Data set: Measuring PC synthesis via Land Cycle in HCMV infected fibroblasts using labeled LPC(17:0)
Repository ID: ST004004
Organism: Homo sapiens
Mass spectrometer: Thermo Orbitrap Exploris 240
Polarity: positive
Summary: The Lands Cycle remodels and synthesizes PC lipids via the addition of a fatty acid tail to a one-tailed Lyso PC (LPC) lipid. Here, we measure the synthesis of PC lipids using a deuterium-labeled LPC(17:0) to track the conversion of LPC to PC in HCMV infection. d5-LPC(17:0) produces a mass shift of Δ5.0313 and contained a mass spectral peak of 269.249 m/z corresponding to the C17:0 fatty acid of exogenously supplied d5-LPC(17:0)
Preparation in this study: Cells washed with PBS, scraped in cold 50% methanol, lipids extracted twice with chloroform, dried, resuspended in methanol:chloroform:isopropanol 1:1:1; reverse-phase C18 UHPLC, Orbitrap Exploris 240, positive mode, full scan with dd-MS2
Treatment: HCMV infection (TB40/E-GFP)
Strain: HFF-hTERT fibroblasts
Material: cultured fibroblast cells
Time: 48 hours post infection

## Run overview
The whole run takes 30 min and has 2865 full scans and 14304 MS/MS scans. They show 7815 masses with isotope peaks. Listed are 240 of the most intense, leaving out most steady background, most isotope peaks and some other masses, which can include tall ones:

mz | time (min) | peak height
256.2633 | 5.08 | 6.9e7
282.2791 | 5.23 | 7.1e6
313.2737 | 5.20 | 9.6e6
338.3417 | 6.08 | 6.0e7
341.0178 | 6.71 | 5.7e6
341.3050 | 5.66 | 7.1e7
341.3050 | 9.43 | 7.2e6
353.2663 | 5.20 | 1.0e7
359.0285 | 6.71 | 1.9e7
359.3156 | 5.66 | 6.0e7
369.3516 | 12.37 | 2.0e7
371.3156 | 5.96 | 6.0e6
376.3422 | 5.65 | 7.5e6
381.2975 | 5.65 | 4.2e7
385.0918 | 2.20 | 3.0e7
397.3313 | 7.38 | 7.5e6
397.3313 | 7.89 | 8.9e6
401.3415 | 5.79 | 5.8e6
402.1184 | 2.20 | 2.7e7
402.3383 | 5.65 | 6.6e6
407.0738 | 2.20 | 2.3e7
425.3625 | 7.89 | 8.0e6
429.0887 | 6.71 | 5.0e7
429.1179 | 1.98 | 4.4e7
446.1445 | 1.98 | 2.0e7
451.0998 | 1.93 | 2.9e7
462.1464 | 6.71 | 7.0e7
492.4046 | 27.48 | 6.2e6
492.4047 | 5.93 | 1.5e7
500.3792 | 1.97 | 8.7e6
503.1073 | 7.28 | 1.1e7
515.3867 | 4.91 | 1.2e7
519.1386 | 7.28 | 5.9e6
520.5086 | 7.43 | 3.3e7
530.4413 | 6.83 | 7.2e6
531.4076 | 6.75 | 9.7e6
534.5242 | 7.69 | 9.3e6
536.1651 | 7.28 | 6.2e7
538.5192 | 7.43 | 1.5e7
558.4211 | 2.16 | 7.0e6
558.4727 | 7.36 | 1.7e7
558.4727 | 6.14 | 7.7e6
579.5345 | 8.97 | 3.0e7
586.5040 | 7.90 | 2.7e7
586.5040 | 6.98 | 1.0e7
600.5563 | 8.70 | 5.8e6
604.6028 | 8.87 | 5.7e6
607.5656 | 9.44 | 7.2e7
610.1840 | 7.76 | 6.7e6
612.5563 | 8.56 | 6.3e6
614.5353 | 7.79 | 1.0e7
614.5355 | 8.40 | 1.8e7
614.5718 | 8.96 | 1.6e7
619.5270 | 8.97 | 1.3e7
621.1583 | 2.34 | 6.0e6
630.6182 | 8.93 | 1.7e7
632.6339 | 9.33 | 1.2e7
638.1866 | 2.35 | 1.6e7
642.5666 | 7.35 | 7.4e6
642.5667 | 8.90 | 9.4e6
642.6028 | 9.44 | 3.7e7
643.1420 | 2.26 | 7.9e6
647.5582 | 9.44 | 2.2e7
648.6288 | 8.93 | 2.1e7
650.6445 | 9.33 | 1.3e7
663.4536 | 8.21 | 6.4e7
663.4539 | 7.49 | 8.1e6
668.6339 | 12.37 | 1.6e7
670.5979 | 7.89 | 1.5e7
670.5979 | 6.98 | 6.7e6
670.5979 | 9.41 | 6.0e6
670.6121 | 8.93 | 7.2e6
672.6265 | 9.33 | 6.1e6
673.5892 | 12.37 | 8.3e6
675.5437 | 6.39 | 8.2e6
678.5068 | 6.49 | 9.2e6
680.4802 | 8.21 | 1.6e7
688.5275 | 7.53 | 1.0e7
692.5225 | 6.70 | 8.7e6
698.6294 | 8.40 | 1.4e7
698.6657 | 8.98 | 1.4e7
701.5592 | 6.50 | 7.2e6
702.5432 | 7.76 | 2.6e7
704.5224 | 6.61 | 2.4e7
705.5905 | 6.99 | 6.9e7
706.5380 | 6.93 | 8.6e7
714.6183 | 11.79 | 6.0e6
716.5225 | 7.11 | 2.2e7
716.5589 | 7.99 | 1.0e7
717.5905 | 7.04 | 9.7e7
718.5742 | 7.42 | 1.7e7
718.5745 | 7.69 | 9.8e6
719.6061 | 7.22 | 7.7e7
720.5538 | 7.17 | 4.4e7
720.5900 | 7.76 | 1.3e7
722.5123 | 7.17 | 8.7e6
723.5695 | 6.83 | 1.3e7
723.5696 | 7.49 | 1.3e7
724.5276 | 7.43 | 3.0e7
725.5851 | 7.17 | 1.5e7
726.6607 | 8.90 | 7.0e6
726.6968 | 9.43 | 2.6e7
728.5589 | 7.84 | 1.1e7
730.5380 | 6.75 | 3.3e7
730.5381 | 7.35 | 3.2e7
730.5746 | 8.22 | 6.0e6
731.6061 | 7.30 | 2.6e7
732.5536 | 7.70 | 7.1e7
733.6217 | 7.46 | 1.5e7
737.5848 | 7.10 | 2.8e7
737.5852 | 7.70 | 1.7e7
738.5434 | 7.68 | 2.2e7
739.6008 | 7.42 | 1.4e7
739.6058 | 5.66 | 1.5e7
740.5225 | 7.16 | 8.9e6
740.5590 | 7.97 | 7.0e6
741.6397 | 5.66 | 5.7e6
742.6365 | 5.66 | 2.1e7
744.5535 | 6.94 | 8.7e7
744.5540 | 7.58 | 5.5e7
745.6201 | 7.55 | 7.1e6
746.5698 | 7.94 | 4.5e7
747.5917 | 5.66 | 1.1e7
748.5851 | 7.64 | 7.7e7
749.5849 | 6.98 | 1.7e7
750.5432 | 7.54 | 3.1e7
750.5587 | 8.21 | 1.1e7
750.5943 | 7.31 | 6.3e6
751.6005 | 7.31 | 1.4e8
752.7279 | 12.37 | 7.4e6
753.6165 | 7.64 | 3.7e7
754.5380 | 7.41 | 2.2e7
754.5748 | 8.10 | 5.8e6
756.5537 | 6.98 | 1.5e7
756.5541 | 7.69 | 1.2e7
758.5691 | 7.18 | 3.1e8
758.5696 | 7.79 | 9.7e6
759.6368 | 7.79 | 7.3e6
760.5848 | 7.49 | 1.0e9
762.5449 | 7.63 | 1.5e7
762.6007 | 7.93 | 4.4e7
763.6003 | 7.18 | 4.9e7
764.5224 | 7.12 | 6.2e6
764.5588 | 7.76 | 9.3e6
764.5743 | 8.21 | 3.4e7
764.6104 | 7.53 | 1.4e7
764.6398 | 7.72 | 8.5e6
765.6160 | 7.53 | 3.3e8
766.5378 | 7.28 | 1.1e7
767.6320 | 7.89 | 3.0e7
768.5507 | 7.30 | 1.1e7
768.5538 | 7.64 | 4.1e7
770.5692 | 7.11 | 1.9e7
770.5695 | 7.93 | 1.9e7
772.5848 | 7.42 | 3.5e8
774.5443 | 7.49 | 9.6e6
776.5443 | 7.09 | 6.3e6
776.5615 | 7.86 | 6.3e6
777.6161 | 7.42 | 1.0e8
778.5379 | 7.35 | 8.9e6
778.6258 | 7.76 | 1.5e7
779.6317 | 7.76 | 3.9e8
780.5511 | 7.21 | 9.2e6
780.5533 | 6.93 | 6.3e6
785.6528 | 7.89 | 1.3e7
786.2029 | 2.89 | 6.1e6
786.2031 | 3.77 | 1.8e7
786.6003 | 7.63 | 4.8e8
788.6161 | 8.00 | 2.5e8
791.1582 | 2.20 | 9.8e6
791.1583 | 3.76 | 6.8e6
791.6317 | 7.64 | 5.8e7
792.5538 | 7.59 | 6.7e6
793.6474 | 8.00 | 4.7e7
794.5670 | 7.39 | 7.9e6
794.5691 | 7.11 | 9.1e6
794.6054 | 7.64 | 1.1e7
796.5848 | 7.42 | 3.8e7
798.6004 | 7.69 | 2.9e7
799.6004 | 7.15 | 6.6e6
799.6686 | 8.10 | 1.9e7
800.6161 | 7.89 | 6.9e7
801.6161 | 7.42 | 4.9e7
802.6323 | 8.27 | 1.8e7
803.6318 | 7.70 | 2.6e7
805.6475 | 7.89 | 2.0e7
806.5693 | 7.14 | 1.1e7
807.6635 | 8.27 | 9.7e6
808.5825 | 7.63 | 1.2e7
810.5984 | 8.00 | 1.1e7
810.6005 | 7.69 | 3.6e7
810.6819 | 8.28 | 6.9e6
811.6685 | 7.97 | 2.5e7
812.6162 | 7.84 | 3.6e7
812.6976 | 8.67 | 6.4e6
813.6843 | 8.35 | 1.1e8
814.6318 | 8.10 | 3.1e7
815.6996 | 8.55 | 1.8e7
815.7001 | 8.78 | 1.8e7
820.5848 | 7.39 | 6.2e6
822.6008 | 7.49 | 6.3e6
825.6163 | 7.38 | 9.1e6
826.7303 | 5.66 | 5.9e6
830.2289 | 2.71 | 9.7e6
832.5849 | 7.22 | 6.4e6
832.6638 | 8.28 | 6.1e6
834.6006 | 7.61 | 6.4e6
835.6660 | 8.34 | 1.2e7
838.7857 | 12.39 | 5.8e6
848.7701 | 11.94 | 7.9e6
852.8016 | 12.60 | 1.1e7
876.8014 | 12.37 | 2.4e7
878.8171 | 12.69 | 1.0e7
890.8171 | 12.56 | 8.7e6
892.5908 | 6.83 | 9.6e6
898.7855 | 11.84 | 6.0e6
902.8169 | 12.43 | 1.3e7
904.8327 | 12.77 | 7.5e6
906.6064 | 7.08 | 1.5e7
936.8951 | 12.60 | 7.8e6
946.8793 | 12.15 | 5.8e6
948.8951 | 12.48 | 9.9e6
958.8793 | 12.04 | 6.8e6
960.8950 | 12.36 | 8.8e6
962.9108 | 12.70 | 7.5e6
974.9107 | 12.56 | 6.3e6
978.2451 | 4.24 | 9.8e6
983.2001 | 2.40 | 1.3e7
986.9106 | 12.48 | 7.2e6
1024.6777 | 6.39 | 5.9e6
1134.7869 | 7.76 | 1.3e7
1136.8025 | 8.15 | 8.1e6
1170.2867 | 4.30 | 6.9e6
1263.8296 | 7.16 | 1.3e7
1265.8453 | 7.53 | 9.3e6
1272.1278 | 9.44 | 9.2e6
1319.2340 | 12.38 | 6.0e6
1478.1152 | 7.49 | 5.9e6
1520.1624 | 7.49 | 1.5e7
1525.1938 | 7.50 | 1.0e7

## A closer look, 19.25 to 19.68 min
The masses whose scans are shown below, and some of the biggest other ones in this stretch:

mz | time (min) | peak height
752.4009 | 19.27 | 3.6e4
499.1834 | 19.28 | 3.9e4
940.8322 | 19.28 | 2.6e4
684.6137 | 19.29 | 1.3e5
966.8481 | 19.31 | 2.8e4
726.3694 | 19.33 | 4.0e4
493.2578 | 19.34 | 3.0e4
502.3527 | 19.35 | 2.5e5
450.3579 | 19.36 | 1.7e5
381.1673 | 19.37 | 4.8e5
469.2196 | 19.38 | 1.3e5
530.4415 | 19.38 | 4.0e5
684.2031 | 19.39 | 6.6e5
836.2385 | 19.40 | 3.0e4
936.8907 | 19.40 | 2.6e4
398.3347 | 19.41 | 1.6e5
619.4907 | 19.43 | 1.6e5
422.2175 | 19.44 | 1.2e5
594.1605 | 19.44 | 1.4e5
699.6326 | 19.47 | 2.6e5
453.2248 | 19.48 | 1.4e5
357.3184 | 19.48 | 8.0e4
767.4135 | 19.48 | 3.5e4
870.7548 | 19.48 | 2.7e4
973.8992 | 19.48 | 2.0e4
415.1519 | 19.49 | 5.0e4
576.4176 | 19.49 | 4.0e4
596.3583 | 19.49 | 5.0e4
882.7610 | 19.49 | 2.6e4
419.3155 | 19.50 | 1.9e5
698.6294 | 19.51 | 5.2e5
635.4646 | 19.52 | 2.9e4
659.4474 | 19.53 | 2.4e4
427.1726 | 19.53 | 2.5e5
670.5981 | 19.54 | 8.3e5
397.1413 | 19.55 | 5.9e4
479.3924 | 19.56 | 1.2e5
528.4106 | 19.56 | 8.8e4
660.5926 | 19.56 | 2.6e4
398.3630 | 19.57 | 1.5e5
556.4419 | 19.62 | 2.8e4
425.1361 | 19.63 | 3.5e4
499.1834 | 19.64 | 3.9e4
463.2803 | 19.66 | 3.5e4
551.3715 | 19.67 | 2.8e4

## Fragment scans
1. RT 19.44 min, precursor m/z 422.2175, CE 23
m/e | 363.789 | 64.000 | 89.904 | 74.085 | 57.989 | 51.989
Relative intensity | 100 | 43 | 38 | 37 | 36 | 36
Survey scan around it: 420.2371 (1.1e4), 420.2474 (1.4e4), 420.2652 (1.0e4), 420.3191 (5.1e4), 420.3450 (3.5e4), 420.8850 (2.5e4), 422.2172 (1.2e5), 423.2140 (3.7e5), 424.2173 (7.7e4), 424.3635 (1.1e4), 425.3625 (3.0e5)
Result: Ion formula probably C22H32NO7+. A better scan would help confirm this. Some main peaks are unassigned, so the spectrum may be mixed.

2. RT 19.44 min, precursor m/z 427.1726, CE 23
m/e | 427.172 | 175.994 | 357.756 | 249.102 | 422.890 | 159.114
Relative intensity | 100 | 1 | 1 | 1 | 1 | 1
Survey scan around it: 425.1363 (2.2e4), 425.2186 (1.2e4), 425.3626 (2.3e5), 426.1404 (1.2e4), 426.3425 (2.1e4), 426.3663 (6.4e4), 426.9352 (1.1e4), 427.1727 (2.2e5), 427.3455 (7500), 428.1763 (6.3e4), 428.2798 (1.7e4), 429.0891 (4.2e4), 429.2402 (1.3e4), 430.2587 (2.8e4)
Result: Ion formula probably C22H28NaO7+. This ion alone may not settle the call.

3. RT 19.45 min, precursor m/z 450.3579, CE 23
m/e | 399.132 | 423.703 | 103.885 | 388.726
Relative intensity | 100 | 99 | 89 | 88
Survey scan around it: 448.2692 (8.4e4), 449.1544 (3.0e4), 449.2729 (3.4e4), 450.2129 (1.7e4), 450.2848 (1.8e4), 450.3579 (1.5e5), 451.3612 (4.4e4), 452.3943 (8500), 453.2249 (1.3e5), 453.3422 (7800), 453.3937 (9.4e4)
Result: Ion formula probably C27H48NO4+. Some main peaks are unassigned, so the spectrum may be mixed.

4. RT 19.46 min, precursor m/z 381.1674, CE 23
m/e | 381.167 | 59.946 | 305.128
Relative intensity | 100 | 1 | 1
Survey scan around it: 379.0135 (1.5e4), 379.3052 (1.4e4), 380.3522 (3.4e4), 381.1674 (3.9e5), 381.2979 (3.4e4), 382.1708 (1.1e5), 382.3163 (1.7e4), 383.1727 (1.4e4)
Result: Ion formula probably C21H26NaO5+. This ion alone may not settle the call.

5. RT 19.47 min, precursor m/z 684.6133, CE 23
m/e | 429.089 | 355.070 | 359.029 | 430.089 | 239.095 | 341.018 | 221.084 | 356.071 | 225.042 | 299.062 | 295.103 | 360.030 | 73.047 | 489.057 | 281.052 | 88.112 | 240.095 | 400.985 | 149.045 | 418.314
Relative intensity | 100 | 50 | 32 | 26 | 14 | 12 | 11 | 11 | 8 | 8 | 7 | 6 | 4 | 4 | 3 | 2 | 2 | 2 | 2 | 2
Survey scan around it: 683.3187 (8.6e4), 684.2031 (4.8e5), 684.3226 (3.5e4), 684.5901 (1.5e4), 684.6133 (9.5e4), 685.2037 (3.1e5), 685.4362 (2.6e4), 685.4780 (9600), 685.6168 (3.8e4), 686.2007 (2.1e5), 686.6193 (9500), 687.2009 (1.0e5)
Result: Likely siloxane background ion. The spectrum may be mixed.

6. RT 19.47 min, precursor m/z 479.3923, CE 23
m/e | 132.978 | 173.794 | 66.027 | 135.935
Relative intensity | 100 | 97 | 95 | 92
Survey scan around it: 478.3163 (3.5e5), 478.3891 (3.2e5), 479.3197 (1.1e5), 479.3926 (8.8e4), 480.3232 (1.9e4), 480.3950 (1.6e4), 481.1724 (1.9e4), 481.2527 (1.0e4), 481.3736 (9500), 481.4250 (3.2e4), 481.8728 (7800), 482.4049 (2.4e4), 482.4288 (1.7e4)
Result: Ion formula probably C29H52NO4+. The selected precursor is its M+1 isotope peak. The spectrum may be mixed.

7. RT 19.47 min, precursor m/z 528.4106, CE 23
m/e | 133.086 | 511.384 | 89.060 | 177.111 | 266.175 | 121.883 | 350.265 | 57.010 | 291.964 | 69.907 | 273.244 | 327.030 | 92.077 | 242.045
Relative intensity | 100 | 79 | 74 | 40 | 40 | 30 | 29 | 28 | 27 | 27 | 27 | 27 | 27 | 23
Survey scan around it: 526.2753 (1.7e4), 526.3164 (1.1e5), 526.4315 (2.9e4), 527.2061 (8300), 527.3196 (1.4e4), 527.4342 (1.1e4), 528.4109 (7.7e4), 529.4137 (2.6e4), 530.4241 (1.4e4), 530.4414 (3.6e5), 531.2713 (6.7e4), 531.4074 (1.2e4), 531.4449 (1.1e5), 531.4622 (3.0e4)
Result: Ion formula probably C26H58NO9+.
Annotated peaks:
- 89.060: C4H9O2+
- 133.086: C6H13O3+
- 177.111: C8H17O4+
- 266.175: C15H24NO3+
- 273.244: C19H31N+•
- 511.384: C26H55O9+ (NH3 lost)

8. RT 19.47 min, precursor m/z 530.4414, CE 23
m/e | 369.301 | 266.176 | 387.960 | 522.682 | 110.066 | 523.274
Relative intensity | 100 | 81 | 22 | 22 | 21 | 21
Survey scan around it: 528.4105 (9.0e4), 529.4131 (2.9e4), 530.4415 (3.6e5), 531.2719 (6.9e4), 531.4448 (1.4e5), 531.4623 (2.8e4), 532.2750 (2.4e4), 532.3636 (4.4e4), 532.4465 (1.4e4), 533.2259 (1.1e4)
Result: Ion formula probably C30H60NO6+.

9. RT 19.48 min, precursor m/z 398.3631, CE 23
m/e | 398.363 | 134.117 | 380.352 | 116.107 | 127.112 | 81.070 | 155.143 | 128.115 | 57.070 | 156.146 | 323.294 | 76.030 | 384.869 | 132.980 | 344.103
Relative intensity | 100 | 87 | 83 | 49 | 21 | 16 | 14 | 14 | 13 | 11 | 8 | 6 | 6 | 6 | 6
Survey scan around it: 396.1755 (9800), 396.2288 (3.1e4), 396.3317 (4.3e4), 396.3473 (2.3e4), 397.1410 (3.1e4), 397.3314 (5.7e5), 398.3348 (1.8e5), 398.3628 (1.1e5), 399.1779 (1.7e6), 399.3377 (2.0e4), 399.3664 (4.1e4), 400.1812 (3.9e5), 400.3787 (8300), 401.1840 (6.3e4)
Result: Tentatively the lipid FA 18:1 amide of diisopropanolamine (C24H47NO3, [M+H]+). The spectrum may be mixed.
Annotated peaks:
- 57.070: C4H9+
- 81.070: C6H9+
- 116.107: C6H14NO+
- 127.112: C8H15O+
- 134.117: C6H16NO2+
- 155.143: C10H19O+
- 323.294: C21H39O2+ (C3H9NO lost)
- 380.352: C24H46NO2+ (H2O lost)
- 398.363: C24H48NO3+ (precursor)

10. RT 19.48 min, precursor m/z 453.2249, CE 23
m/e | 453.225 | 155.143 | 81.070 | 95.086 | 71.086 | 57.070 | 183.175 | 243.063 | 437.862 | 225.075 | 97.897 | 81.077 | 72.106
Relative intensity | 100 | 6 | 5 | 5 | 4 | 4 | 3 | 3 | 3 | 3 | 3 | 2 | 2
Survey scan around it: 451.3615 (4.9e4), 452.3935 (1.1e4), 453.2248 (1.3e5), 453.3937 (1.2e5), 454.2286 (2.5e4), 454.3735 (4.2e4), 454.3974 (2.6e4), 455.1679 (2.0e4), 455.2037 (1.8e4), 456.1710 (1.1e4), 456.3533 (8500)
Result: Ion formula probably C25H34NaO6+. This ion alone may not settle the call.
Annotated peaks:
- 57.070: C4H9+
- 71.086: C5H11+
- 81.070: C6H9+
- 95.086: C7H11+
- 155.143: C10H19O+
- 183.175: C12H23O+
- 243.063: C12H12NaO4+
- 453.225: C25H34NaO6+ (precursor)

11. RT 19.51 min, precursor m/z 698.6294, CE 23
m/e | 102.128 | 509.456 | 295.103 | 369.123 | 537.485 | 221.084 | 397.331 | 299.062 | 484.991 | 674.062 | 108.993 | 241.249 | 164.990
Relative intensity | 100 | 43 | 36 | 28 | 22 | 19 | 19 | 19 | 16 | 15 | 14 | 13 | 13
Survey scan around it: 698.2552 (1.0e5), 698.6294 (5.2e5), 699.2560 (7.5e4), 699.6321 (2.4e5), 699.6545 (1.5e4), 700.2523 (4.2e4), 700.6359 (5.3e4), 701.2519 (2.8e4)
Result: The ion is C42H84NO6+. A better scan would help confirm this.

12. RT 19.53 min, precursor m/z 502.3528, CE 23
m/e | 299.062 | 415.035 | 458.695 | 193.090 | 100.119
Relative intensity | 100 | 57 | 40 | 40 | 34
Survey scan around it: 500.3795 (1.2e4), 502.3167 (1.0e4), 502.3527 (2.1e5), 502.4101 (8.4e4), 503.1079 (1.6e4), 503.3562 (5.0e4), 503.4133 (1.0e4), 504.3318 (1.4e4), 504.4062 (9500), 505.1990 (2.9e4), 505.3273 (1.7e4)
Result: Likely siloxane background ion. A better scan would help confirm this.

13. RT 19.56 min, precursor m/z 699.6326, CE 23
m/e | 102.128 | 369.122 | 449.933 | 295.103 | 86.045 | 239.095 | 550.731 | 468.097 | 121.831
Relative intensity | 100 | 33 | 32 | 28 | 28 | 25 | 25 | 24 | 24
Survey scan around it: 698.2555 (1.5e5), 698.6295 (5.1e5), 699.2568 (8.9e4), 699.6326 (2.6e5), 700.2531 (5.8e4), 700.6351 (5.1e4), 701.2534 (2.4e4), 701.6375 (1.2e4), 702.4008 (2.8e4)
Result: The ion is C42H84NO6+. The selected precursor is its M+1 isotope peak.

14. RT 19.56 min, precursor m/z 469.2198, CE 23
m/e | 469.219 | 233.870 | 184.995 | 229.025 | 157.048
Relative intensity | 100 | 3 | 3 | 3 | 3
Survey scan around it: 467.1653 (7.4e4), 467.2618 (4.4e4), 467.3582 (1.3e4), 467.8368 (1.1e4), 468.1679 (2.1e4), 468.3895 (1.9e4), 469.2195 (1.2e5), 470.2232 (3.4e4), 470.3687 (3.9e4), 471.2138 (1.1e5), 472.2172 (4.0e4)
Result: Ion formula probably C25H34NaO7+.

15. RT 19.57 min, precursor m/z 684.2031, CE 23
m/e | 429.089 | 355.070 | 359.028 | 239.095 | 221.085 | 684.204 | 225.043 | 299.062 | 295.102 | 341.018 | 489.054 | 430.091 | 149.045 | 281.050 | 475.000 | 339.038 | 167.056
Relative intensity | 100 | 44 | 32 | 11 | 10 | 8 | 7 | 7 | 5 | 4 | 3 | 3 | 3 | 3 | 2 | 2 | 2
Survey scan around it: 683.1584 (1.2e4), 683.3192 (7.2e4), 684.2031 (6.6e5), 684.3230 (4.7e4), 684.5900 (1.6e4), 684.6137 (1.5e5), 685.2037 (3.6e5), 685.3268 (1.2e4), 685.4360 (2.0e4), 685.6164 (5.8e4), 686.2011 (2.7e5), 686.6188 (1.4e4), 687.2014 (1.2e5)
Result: Likely siloxane background ion.

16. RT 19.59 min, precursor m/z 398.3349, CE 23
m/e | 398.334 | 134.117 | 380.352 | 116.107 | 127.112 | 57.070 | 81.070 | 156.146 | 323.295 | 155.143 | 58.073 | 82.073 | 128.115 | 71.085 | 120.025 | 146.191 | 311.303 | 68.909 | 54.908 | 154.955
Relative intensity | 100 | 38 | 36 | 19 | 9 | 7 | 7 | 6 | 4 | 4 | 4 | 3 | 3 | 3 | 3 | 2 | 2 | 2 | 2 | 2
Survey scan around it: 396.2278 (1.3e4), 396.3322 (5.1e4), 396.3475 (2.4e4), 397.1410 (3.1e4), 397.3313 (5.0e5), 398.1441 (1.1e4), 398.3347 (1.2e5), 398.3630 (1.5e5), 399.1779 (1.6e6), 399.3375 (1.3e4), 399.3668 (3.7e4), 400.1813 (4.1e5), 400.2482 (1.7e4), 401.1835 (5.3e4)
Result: The ion is C24H45O4+. The selected precursor is its M+1 isotope peak. The spectrum may be mixed.

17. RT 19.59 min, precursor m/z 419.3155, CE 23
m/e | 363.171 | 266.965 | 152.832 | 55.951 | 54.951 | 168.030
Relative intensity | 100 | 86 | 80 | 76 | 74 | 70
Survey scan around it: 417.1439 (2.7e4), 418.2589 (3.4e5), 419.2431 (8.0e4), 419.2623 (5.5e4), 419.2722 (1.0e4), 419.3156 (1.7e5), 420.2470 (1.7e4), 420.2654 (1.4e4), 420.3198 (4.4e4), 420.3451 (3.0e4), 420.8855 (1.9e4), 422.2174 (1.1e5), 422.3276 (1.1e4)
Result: Ion formula probably C26H43O4+. A better scan would help confirm this. Some main peaks are unassigned, so the spectrum may be mixed.

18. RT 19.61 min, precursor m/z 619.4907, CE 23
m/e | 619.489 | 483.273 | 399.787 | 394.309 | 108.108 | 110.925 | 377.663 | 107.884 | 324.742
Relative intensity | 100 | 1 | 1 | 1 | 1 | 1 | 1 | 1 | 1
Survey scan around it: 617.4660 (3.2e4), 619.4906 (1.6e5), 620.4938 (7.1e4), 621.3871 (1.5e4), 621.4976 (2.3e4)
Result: Ion formula probably C36H68NaO6+. This ion alone may not settle the call.

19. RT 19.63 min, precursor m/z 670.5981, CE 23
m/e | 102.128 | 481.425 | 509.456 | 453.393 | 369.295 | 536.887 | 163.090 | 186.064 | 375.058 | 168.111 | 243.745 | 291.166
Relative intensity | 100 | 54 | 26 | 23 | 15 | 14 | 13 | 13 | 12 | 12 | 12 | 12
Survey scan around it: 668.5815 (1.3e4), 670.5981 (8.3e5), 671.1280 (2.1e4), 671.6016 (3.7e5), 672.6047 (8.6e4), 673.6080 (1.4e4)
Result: The ion is C40H80NO6+. Likely class: Glycerolipids. A better scan would help confirm this.
Annotated peaks:
- 453.393: C28H53O4+
- 481.425: C30H57O4+
- 509.456: C32H61O4+

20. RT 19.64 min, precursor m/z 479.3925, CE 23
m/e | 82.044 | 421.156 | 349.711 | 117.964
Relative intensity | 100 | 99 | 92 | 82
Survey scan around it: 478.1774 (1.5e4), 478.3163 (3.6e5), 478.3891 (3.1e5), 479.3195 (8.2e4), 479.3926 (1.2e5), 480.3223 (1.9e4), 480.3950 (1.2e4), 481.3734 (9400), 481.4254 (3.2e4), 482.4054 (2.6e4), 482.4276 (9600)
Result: Ion formula probably C29H52NO4+. The selected precursor is its M+1 isotope peak.

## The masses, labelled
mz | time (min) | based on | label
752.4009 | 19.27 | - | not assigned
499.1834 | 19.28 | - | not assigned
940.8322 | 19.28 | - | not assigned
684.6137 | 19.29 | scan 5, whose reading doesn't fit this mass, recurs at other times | not assigned (perhaps background, or a peak's tail)
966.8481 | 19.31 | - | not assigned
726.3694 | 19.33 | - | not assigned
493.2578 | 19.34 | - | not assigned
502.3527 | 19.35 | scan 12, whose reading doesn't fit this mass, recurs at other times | not assigned (perhaps background, or a peak's tail)
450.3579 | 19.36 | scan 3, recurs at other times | tentatively C27H48NO4+ (the spectrum may be mixed) (perhaps background, or a peak's tail)
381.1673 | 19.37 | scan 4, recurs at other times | tentatively C21H26NaO5+ (perhaps background, or a peak's tail)
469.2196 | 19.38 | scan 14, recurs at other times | tentatively C25H34NaO7+ (perhaps background, or a peak's tail)
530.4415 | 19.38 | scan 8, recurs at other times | tentatively C30H60NO6+ (perhaps background, or a peak's tail)
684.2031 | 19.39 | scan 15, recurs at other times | probably a siloxane background ion (perhaps background, or a peak's tail)
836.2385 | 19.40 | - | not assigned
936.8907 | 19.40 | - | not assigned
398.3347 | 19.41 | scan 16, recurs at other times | perhaps an isotope peak of C24H45O4+ (perhaps background, or a peak's tail)
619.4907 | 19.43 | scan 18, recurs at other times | tentatively C36H68NaO6+ (perhaps background, or a peak's tail)
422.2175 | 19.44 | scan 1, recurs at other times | tentatively C22H32NO7+ (the spectrum may be mixed) (perhaps background, or a peak's tail)
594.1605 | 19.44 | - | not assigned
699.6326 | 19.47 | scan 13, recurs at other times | perhaps an isotope peak of C42H84NO6+ (perhaps background, or a peak's tail)
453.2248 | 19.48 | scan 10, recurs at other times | tentatively C25H34NaO6+ (perhaps background, or a peak's tail)
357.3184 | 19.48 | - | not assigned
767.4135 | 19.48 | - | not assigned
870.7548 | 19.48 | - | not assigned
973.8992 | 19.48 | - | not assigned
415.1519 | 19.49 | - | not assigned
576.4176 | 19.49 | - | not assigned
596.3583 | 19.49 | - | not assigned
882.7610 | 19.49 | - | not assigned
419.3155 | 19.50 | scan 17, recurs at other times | tentatively C26H43O4+ (the spectrum may be mixed) (perhaps background, or a peak's tail)
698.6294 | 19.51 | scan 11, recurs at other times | probably C42H84NO6+ (perhaps background, or a peak's tail)
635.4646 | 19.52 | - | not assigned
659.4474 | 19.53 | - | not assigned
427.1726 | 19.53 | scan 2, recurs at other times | tentatively C22H28NaO7+ (perhaps background, or a peak's tail)
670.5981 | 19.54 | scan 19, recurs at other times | probably C40H80NO6+ (perhaps background, or a peak's tail)
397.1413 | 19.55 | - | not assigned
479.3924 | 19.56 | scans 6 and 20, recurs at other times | perhaps an isotope peak of C29H52NO4+ (perhaps background, or a peak's tail)
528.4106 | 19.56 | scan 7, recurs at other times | tentatively C26H58NO9+ (perhaps background, or a peak's tail)
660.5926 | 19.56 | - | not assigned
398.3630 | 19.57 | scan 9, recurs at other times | tentatively FA 18:1 amide of diisopropanolamine, C24H47NO3 [M+H]+ (the spectrum may be mixed), usually a lab contaminant (perhaps background, or a peak's tail)
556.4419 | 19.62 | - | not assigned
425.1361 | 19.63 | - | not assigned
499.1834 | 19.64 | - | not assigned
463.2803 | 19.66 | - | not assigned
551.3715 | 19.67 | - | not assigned